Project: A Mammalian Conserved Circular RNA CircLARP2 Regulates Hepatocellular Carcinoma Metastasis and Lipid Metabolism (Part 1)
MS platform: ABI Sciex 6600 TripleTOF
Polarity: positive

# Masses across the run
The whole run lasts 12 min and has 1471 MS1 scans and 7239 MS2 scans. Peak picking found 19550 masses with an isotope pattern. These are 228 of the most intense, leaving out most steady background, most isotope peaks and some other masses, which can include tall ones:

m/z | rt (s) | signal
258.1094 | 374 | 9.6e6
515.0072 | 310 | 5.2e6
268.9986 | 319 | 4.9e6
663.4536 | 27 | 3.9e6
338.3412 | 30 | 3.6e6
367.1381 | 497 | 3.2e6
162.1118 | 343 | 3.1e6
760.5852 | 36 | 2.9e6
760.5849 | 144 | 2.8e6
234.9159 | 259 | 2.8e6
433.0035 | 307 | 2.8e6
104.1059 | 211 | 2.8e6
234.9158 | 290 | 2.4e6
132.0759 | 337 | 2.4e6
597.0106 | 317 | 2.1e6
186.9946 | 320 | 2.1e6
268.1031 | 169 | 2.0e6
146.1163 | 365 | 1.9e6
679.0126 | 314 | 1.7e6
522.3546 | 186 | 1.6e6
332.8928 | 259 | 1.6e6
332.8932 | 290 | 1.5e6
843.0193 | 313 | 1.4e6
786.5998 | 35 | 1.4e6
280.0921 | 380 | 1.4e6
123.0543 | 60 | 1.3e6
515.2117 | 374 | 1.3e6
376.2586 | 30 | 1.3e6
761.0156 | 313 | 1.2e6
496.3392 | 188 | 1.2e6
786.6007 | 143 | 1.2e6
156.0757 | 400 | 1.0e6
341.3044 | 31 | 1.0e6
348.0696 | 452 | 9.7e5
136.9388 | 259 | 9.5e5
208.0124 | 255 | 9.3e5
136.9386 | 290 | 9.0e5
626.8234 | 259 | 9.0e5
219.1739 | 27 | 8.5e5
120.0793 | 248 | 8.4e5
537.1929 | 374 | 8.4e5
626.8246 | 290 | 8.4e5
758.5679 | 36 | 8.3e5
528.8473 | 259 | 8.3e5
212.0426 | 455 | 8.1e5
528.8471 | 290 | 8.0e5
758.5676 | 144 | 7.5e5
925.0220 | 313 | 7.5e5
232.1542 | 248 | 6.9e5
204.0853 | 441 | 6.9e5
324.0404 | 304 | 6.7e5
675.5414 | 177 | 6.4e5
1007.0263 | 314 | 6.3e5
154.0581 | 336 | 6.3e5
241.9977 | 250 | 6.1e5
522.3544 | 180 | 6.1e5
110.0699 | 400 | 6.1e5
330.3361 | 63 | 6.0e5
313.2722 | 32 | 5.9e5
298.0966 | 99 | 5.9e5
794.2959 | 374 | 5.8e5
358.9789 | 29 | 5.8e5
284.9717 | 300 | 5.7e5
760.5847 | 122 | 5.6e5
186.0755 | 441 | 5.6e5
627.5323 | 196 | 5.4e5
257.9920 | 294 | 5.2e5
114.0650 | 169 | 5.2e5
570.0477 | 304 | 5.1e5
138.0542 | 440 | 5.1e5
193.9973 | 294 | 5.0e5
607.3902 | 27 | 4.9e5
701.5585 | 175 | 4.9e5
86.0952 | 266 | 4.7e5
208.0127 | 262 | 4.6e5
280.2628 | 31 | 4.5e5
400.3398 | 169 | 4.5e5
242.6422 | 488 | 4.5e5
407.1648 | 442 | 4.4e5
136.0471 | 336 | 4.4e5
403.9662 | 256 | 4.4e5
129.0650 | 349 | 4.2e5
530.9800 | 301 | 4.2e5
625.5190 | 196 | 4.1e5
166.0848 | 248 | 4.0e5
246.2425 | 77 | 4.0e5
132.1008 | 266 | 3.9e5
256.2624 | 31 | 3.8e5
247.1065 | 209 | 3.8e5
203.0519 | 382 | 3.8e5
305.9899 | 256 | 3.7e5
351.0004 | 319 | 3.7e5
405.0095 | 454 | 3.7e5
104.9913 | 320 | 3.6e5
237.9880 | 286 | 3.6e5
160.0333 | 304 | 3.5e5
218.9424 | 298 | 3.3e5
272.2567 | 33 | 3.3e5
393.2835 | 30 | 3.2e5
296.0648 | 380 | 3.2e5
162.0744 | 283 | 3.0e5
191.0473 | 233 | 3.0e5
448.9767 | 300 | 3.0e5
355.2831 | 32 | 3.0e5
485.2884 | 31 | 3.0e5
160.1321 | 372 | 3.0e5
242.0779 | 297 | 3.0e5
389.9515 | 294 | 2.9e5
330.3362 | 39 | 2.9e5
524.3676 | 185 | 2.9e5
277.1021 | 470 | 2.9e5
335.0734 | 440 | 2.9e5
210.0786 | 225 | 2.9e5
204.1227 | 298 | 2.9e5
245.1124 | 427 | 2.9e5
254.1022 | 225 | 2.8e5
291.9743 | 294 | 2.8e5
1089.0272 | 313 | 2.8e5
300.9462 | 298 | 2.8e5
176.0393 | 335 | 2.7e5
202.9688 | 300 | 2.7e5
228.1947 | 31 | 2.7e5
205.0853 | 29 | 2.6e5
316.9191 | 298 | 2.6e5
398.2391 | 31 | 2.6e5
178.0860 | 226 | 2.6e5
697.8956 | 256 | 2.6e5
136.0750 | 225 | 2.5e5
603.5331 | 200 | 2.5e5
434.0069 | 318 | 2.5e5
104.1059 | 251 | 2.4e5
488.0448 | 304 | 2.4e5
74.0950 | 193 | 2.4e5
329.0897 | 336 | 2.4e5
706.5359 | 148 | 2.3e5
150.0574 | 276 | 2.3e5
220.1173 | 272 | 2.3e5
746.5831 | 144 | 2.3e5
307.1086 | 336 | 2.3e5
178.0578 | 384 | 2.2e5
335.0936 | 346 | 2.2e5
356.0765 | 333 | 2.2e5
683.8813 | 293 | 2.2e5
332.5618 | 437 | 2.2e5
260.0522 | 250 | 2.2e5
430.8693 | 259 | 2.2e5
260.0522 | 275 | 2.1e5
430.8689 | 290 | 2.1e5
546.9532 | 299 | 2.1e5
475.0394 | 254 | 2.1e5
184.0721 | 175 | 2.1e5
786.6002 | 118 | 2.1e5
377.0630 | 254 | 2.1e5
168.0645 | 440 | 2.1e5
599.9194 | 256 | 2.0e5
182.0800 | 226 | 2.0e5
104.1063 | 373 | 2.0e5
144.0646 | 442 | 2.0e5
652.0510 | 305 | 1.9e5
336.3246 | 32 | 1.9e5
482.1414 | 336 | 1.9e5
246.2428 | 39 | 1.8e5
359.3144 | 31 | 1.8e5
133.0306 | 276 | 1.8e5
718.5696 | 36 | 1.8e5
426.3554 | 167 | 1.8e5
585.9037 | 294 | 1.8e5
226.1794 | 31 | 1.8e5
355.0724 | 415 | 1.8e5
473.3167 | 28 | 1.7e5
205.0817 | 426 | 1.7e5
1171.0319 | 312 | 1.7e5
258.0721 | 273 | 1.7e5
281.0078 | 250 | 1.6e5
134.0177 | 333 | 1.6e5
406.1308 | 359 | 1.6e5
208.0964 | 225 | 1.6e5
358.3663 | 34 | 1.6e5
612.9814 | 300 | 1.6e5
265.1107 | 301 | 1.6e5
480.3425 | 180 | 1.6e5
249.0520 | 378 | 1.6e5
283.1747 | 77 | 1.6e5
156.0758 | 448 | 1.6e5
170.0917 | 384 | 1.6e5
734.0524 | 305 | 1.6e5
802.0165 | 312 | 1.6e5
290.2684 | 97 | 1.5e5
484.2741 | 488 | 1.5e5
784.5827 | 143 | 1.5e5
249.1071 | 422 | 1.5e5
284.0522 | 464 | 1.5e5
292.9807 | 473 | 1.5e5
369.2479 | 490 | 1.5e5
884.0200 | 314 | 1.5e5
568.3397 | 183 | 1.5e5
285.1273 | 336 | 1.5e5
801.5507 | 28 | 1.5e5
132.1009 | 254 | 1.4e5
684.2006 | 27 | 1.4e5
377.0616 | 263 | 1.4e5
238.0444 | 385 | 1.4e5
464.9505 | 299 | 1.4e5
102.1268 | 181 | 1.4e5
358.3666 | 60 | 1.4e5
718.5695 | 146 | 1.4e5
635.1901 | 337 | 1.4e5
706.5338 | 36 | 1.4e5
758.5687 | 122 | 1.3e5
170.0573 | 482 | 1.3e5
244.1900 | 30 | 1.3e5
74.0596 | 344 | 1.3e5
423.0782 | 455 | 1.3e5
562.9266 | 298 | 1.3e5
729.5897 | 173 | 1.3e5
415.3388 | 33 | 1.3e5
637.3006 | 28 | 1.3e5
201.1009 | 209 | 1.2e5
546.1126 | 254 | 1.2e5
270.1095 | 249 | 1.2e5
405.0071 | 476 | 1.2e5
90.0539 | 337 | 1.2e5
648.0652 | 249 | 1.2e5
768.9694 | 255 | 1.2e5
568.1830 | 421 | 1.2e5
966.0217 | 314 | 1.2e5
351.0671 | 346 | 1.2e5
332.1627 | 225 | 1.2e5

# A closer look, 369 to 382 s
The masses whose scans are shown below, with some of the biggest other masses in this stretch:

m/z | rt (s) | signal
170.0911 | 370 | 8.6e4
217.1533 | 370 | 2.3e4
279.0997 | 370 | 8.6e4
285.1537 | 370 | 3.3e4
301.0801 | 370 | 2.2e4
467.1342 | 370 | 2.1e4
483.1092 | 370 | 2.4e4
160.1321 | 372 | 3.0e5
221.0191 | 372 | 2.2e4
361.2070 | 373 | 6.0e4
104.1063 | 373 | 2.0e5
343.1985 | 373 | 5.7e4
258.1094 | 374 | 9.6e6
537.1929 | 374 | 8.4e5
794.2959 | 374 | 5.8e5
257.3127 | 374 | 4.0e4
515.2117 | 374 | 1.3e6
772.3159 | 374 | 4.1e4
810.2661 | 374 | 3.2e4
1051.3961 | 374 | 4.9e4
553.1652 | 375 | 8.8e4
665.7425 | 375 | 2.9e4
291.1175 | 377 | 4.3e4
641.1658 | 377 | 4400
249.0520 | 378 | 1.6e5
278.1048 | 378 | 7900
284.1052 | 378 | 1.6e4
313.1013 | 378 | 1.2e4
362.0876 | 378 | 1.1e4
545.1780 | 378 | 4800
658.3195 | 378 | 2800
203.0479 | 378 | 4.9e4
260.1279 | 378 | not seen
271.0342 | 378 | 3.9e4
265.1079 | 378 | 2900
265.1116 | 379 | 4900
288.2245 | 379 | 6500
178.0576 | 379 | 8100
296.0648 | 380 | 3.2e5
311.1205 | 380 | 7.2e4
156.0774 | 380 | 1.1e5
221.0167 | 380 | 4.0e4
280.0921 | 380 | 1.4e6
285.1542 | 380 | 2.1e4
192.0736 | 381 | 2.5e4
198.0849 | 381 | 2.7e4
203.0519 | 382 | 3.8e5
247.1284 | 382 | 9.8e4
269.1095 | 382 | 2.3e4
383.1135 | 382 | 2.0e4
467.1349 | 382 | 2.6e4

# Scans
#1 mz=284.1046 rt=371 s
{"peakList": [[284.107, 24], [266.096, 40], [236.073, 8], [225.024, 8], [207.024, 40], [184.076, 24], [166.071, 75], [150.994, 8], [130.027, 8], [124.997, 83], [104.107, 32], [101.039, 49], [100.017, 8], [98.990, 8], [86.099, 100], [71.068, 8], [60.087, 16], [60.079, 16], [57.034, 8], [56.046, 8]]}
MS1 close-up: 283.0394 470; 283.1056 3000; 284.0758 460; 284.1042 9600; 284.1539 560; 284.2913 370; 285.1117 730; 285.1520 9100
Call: Precursor loses H2O to 266.096. Small ions: 104.107 C5H14NO+, 101.039 C8H5+, 57.034 C3H5O+. Possible markers: 104.107 (choline). Formula: undetermined. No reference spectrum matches.

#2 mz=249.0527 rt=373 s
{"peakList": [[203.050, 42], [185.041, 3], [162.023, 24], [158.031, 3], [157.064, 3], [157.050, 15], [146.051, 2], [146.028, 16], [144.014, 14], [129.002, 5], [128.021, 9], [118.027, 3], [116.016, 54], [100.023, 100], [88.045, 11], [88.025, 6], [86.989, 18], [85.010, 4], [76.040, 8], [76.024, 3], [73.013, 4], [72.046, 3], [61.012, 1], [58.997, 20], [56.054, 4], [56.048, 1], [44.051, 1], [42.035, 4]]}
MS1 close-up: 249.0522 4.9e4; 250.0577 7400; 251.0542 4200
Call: Ion formula C8H13N2O5S+; adduct and structure open. A better scan would help confirm this.

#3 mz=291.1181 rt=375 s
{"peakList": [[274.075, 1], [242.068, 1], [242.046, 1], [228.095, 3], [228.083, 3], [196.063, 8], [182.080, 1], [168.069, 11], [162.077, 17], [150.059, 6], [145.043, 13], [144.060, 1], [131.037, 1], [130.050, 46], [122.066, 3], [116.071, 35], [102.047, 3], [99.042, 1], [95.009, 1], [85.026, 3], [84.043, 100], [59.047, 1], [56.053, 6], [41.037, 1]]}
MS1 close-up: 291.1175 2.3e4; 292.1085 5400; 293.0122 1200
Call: C11H19N2O7+; most likely C11H18N2O7 as [M+H]+. No structure assigned. Likely class: Carboxylic acids and derivatives.
Structure candidates for C11H18N2O7 [M+H]+, most likely first:
- COC(=O)CCC(NC(=O)CCC(N)C(=O)O)C(=O)O (in silico) 0.21
- COC(=O)C(N)CCC(=O)NC(CCC(=O)O)C(=O)O 0.03
- none of these 0.76
Peaks:
- m/z 84.043 C4H6NO+
- m/z 116.071 C5H10NO2+ (C6H9NO5 lost)
- m/z 130.050 C5H8NO3+ (C6H11NO4 lost)
- m/z 162.077 C6H12NO4+ (C5H7NO3 lost)

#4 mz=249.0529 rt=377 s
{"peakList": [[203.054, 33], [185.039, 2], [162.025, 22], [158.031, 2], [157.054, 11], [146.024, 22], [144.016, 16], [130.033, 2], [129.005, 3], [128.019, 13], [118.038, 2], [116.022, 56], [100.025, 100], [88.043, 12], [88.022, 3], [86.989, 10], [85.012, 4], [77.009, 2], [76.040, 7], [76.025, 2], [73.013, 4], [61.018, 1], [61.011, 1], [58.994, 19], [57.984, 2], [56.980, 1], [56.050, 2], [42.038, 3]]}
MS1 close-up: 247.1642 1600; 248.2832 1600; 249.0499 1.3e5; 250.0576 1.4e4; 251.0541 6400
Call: Ion formula C8H13N2O5S+; adduct and structure open. A better scan would help confirm this. Some main peaks are unassigned, so the spectrum may be mixed.

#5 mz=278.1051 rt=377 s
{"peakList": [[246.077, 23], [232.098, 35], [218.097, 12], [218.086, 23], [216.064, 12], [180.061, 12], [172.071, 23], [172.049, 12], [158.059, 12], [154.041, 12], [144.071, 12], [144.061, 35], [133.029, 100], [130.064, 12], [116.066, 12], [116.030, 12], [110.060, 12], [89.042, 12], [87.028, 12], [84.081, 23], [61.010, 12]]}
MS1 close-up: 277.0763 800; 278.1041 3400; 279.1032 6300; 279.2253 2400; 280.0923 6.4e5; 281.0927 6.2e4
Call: Precursor loses CH2O2 to 232.098. Small ions: 84.081 C5H10N+. Possible markers: 84.081 (lysine or pipecolate immonium). Ranked ion formulas (unconfirmed): C11H20NO5S+, score 0.41. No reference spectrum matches.

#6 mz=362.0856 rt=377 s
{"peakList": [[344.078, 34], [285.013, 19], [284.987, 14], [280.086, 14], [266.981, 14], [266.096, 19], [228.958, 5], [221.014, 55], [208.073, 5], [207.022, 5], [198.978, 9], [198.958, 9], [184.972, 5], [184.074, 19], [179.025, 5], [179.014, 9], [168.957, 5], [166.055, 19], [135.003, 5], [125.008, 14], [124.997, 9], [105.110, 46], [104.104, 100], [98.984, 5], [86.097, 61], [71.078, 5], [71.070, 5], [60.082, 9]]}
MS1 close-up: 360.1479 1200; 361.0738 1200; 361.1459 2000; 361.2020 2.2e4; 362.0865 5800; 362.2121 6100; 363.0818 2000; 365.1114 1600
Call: Small ions: 86.097 C5H12N+, 60.082 C3H10N+. Formula: undetermined. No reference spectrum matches. The spectrum may be mixed.

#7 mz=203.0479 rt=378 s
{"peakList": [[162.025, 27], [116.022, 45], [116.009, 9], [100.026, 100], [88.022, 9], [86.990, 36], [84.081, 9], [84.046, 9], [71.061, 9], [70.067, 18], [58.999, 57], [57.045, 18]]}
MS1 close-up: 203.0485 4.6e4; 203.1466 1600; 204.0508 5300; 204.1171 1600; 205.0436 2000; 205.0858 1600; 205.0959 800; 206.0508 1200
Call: Ion formula C7H11N2O3S+; adduct and structure open.
Peaks:
- m/z 57.045 C2H5N2+ (C5H6O3S lost)
- m/z 71.061 C3H7N2+ (C4H4O3S lost)
- m/z 84.046 C4H6NO+ (C3H5NO2S lost)
- m/z 84.081 C5H10N+ (C2HNO3S lost)
- m/z 86.990 C3H3OS+ (C4H8N2O2 lost)
- m/z 88.022 C3H6NS+ (C4H5NO3 lost)

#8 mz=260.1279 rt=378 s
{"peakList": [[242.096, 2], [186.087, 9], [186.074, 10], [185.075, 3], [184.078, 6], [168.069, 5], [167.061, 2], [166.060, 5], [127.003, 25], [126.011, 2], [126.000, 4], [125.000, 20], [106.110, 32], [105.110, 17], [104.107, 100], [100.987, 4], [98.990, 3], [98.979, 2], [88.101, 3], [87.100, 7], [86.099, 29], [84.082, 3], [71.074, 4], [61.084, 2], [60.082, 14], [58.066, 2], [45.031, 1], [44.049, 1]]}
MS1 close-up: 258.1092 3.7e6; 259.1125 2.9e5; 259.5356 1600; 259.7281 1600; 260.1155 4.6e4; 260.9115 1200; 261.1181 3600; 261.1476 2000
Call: Small ions: 104.107 C5H14NO+, 60.082 C3H10N+. Possible markers: 104.107 (choline). Formula: undetermined. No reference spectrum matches.

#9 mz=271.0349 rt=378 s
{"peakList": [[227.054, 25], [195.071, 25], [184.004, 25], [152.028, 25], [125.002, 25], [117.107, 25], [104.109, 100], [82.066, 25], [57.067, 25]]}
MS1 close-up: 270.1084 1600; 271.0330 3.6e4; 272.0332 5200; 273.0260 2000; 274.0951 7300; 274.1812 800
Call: Ion formula C8H12N2NaO5S+; adduct and structure open. This ion alone may not settle the call. Some main peaks are unassigned, so the spectrum may be mixed.

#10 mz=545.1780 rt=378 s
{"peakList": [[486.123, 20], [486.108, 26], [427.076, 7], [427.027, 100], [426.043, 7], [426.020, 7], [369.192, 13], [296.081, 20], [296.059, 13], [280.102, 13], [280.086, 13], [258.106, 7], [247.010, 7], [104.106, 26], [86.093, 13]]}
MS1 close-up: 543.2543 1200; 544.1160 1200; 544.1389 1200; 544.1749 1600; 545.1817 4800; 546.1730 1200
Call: Precursor loses C3H9N to 486.108. Small ions: 104.106 C5H14NO+. Possible markers: 104.106 (choline). Formula: undetermined. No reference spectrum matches.

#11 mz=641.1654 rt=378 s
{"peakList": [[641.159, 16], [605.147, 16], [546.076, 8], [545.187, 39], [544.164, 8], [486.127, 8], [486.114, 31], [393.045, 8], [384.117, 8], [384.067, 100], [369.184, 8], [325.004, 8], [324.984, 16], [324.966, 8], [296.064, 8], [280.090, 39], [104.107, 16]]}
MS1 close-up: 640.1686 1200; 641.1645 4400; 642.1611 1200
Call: Precursor loses 2 H2O to 605.147. Small ions: 104.107 C5H14NO+. Possible markers: 104.107 (choline). Formula: undetermined. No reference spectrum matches.

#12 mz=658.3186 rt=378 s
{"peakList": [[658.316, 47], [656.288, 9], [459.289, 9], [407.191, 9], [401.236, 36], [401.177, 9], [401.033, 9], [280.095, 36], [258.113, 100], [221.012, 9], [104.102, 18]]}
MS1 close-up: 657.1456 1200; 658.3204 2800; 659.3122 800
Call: Ranked ion formulas (unconfirmed): C33H49NNaO11+, score 0.16. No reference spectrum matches.

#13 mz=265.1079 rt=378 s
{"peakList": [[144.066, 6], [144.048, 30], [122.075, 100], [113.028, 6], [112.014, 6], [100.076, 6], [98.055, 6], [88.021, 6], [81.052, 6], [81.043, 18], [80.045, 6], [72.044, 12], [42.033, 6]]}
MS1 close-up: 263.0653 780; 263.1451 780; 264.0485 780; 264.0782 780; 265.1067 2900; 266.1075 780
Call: Small ions: 100.076 C5H10NO+, 72.044 C3H6NO+, 42.033 C2H4N+. Formula: undetermined. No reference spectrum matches.

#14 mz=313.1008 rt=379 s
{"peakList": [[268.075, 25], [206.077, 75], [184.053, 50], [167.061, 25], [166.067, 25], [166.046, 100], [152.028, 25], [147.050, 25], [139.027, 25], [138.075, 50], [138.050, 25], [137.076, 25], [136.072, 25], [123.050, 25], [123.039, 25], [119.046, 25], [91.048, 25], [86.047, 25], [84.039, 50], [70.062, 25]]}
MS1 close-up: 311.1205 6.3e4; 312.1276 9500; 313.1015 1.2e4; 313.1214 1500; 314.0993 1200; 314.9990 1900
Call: Elutes with scan 3, and together they fit one molecule, C11H18N2O7, as [M+H]+ there and [M+Na]+ here. That would make the ion C11H18N2NaO7+.
Peaks:
- m/z 123.039 C2H7N2O4+ (C9H11NaO3 lost)
- m/z 136.072 C6H11NNaO+ (C5H7NO6 lost)
- m/z 138.075 C4H12NO4+ (C7H6NNaO3 lost)
- m/z 167.061 C11H7N2+
- m/z 206.077 C9H13NNaO3+ (C2H5NO4 lost)

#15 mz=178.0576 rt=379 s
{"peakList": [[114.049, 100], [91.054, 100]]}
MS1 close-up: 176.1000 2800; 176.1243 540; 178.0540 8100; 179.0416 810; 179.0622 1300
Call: Best ion formula, uncertain: C6H9N3NaO2+. A better scan would help confirm this. Some main peaks are unassigned, so the spectrum may be mixed.

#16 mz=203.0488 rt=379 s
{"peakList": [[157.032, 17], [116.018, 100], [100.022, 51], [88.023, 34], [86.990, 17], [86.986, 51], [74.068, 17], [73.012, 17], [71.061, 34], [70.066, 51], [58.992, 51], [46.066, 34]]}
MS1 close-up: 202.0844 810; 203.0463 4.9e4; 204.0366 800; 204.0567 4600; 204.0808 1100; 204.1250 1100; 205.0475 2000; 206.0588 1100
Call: Ion formula C7H11N2O3S+; adduct and structure open. Likely class: Carboxylic acids and derivatives. A better scan would help confirm this.
Structure candidates for C7H10N2O3S [M+H]+, most likely first:
- CC1=NC(C(=O)NCC(=O)O)CS1 (in silico) 0.17
- none of these 0.83
Peaks:
- m/z 46.066 C2H8N+ (C5H3NO3S lost)
- m/z 70.066 C4H8N+ (C3H3NO3S lost)
- m/z 71.061 C3H7N2+ (C4H4O3S lost)
- m/z 86.990 C3H3OS+ (C4H8N2O2 lost)
- m/z 100.022 C4H6NS+ (C3H5NO3 lost)
- m/z 116.018 C4H6NOS+ (C3H5NO2 lost)

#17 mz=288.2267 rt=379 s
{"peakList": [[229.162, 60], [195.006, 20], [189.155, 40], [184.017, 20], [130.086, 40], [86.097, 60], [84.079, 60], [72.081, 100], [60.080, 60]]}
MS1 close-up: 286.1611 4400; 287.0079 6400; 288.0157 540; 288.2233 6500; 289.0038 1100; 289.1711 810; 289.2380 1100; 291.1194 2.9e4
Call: Small ions: 86.097 C5H12N+, 72.081 C4H10N+, 60.080 C3H10N+. Possible markers: 86.097 (leucine or isoleucine immonium). Ranked ion formulas (unconfirmed): C14H30N3O3+, score 0.11. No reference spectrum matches.

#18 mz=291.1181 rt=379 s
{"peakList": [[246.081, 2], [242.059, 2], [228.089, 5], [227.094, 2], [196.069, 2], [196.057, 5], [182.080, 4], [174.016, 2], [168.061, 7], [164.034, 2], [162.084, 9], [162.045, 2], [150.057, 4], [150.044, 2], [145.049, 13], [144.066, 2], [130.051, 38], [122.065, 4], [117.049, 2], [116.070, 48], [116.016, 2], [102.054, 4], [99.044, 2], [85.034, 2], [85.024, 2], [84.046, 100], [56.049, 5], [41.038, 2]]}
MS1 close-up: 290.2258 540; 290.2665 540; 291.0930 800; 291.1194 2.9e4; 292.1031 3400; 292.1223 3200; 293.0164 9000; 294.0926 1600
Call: C11H19N2O7+; most likely C11H18N2O7 as [M+H]+. No structure assigned. Likely class: Carboxylic acids and derivatives.
Structure candidates for C11H18N2O7 [M+H]+, most likely first:
- COC(=O)CCC(NC(=O)CCC(N)C(=O)O)C(=O)O (in silico) 0.22
- none of these 0.78
Peaks:
- m/z 56.049 C3H6N+
- m/z 84.046 C4H6NO+
- m/z 116.070 C5H10NO2+ (C6H9NO5 lost)
- m/z 130.051 C5H8NO3+ (C6H11NO4 lost)
- m/z 145.049 C6H9O4+ (C5H10N2O3 lost)

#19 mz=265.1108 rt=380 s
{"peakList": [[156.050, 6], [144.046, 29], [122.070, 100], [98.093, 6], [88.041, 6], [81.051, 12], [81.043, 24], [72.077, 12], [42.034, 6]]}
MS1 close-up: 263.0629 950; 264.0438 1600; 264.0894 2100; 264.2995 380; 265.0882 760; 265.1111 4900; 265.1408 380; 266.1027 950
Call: Best ion formula, uncertain: C12H17N4OS+. A better scan would help confirm this.
Peaks:
- m/z 42.034 C2H4N+
- m/z 122.070 C6H8N3+ (C6H9NOS lost)

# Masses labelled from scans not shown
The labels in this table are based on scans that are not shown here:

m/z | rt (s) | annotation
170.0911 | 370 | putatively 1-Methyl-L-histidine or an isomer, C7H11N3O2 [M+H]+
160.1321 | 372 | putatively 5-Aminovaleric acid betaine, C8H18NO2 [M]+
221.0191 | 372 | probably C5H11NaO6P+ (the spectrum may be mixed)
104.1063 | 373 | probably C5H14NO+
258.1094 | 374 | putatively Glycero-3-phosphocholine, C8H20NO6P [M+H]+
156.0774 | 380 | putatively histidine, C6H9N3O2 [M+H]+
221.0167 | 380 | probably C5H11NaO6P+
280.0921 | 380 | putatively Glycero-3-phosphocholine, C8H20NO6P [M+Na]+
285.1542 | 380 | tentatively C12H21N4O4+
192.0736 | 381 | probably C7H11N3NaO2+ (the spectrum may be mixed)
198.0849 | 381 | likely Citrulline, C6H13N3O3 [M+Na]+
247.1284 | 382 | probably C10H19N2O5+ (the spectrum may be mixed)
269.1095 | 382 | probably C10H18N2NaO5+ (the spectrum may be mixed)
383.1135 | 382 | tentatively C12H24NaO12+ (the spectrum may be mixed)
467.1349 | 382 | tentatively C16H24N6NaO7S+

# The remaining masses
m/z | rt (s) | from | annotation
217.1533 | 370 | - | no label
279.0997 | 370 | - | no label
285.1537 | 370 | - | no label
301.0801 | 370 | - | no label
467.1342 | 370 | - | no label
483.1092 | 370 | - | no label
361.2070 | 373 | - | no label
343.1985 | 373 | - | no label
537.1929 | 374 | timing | probably [2M+Na]+ of the molecule that gives 258.1094 (putatively Glycero-3-phosphocholine)
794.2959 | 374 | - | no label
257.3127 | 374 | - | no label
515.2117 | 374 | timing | probably [2M+H]+ of the molecule that gives 258.1094 (putatively Glycero-3-phosphocholine)
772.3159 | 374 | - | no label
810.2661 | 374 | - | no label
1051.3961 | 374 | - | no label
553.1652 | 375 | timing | probably [2M+K]+ of the molecule that gives 258.1094 (putatively Glycero-3-phosphocholine)
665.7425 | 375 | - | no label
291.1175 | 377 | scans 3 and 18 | probably C11H18N2O7 [M+H]+
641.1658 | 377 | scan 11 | no label
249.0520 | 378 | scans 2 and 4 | probably C8H13N2O5S+
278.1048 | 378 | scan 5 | no label
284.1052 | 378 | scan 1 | no label
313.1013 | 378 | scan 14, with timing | probably [M+Na]+ of the molecule that gives 291.1175 (C11H18N2O7)
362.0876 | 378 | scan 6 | no label
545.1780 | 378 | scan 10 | no label
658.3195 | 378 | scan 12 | no label
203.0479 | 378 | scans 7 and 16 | C7H11N2O3S+
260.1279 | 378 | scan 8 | no label
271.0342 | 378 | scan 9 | probably C8H12N2NaO5S+ (the spectrum may be mixed)
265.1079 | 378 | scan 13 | no label
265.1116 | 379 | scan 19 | tentatively C12H17N4OS+
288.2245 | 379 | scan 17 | no label
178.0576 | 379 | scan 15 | tentatively C6H9N3NaO2+ (the spectrum may be mixed)
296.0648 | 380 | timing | probably [M+K]+ of the molecule that gives 280.0921 (putatively Glycero-3-phosphocholine)
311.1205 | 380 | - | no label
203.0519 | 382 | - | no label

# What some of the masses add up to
- At 374 s, 4 masses probably come from one molecule, putatively Glycero-3-phosphocholine (C8H20NO6P): 258.1094 [M+H]+, 515.2117 [2M+H]+, 537.1929 [2M+Na]+ and 553.1652 [2M+K]+.
- At 377 s, 2 masses probably come from one molecule, C11H18N2O7: 291.1175 [M+H]+ and 313.1013 [M+Na]+.
- At 380 s, 2 masses probably come from one molecule, putatively Glycero-3-phosphocholine (C8H20NO6P): 280.0921 [M+Na]+ and 296.0648 [M+K]+.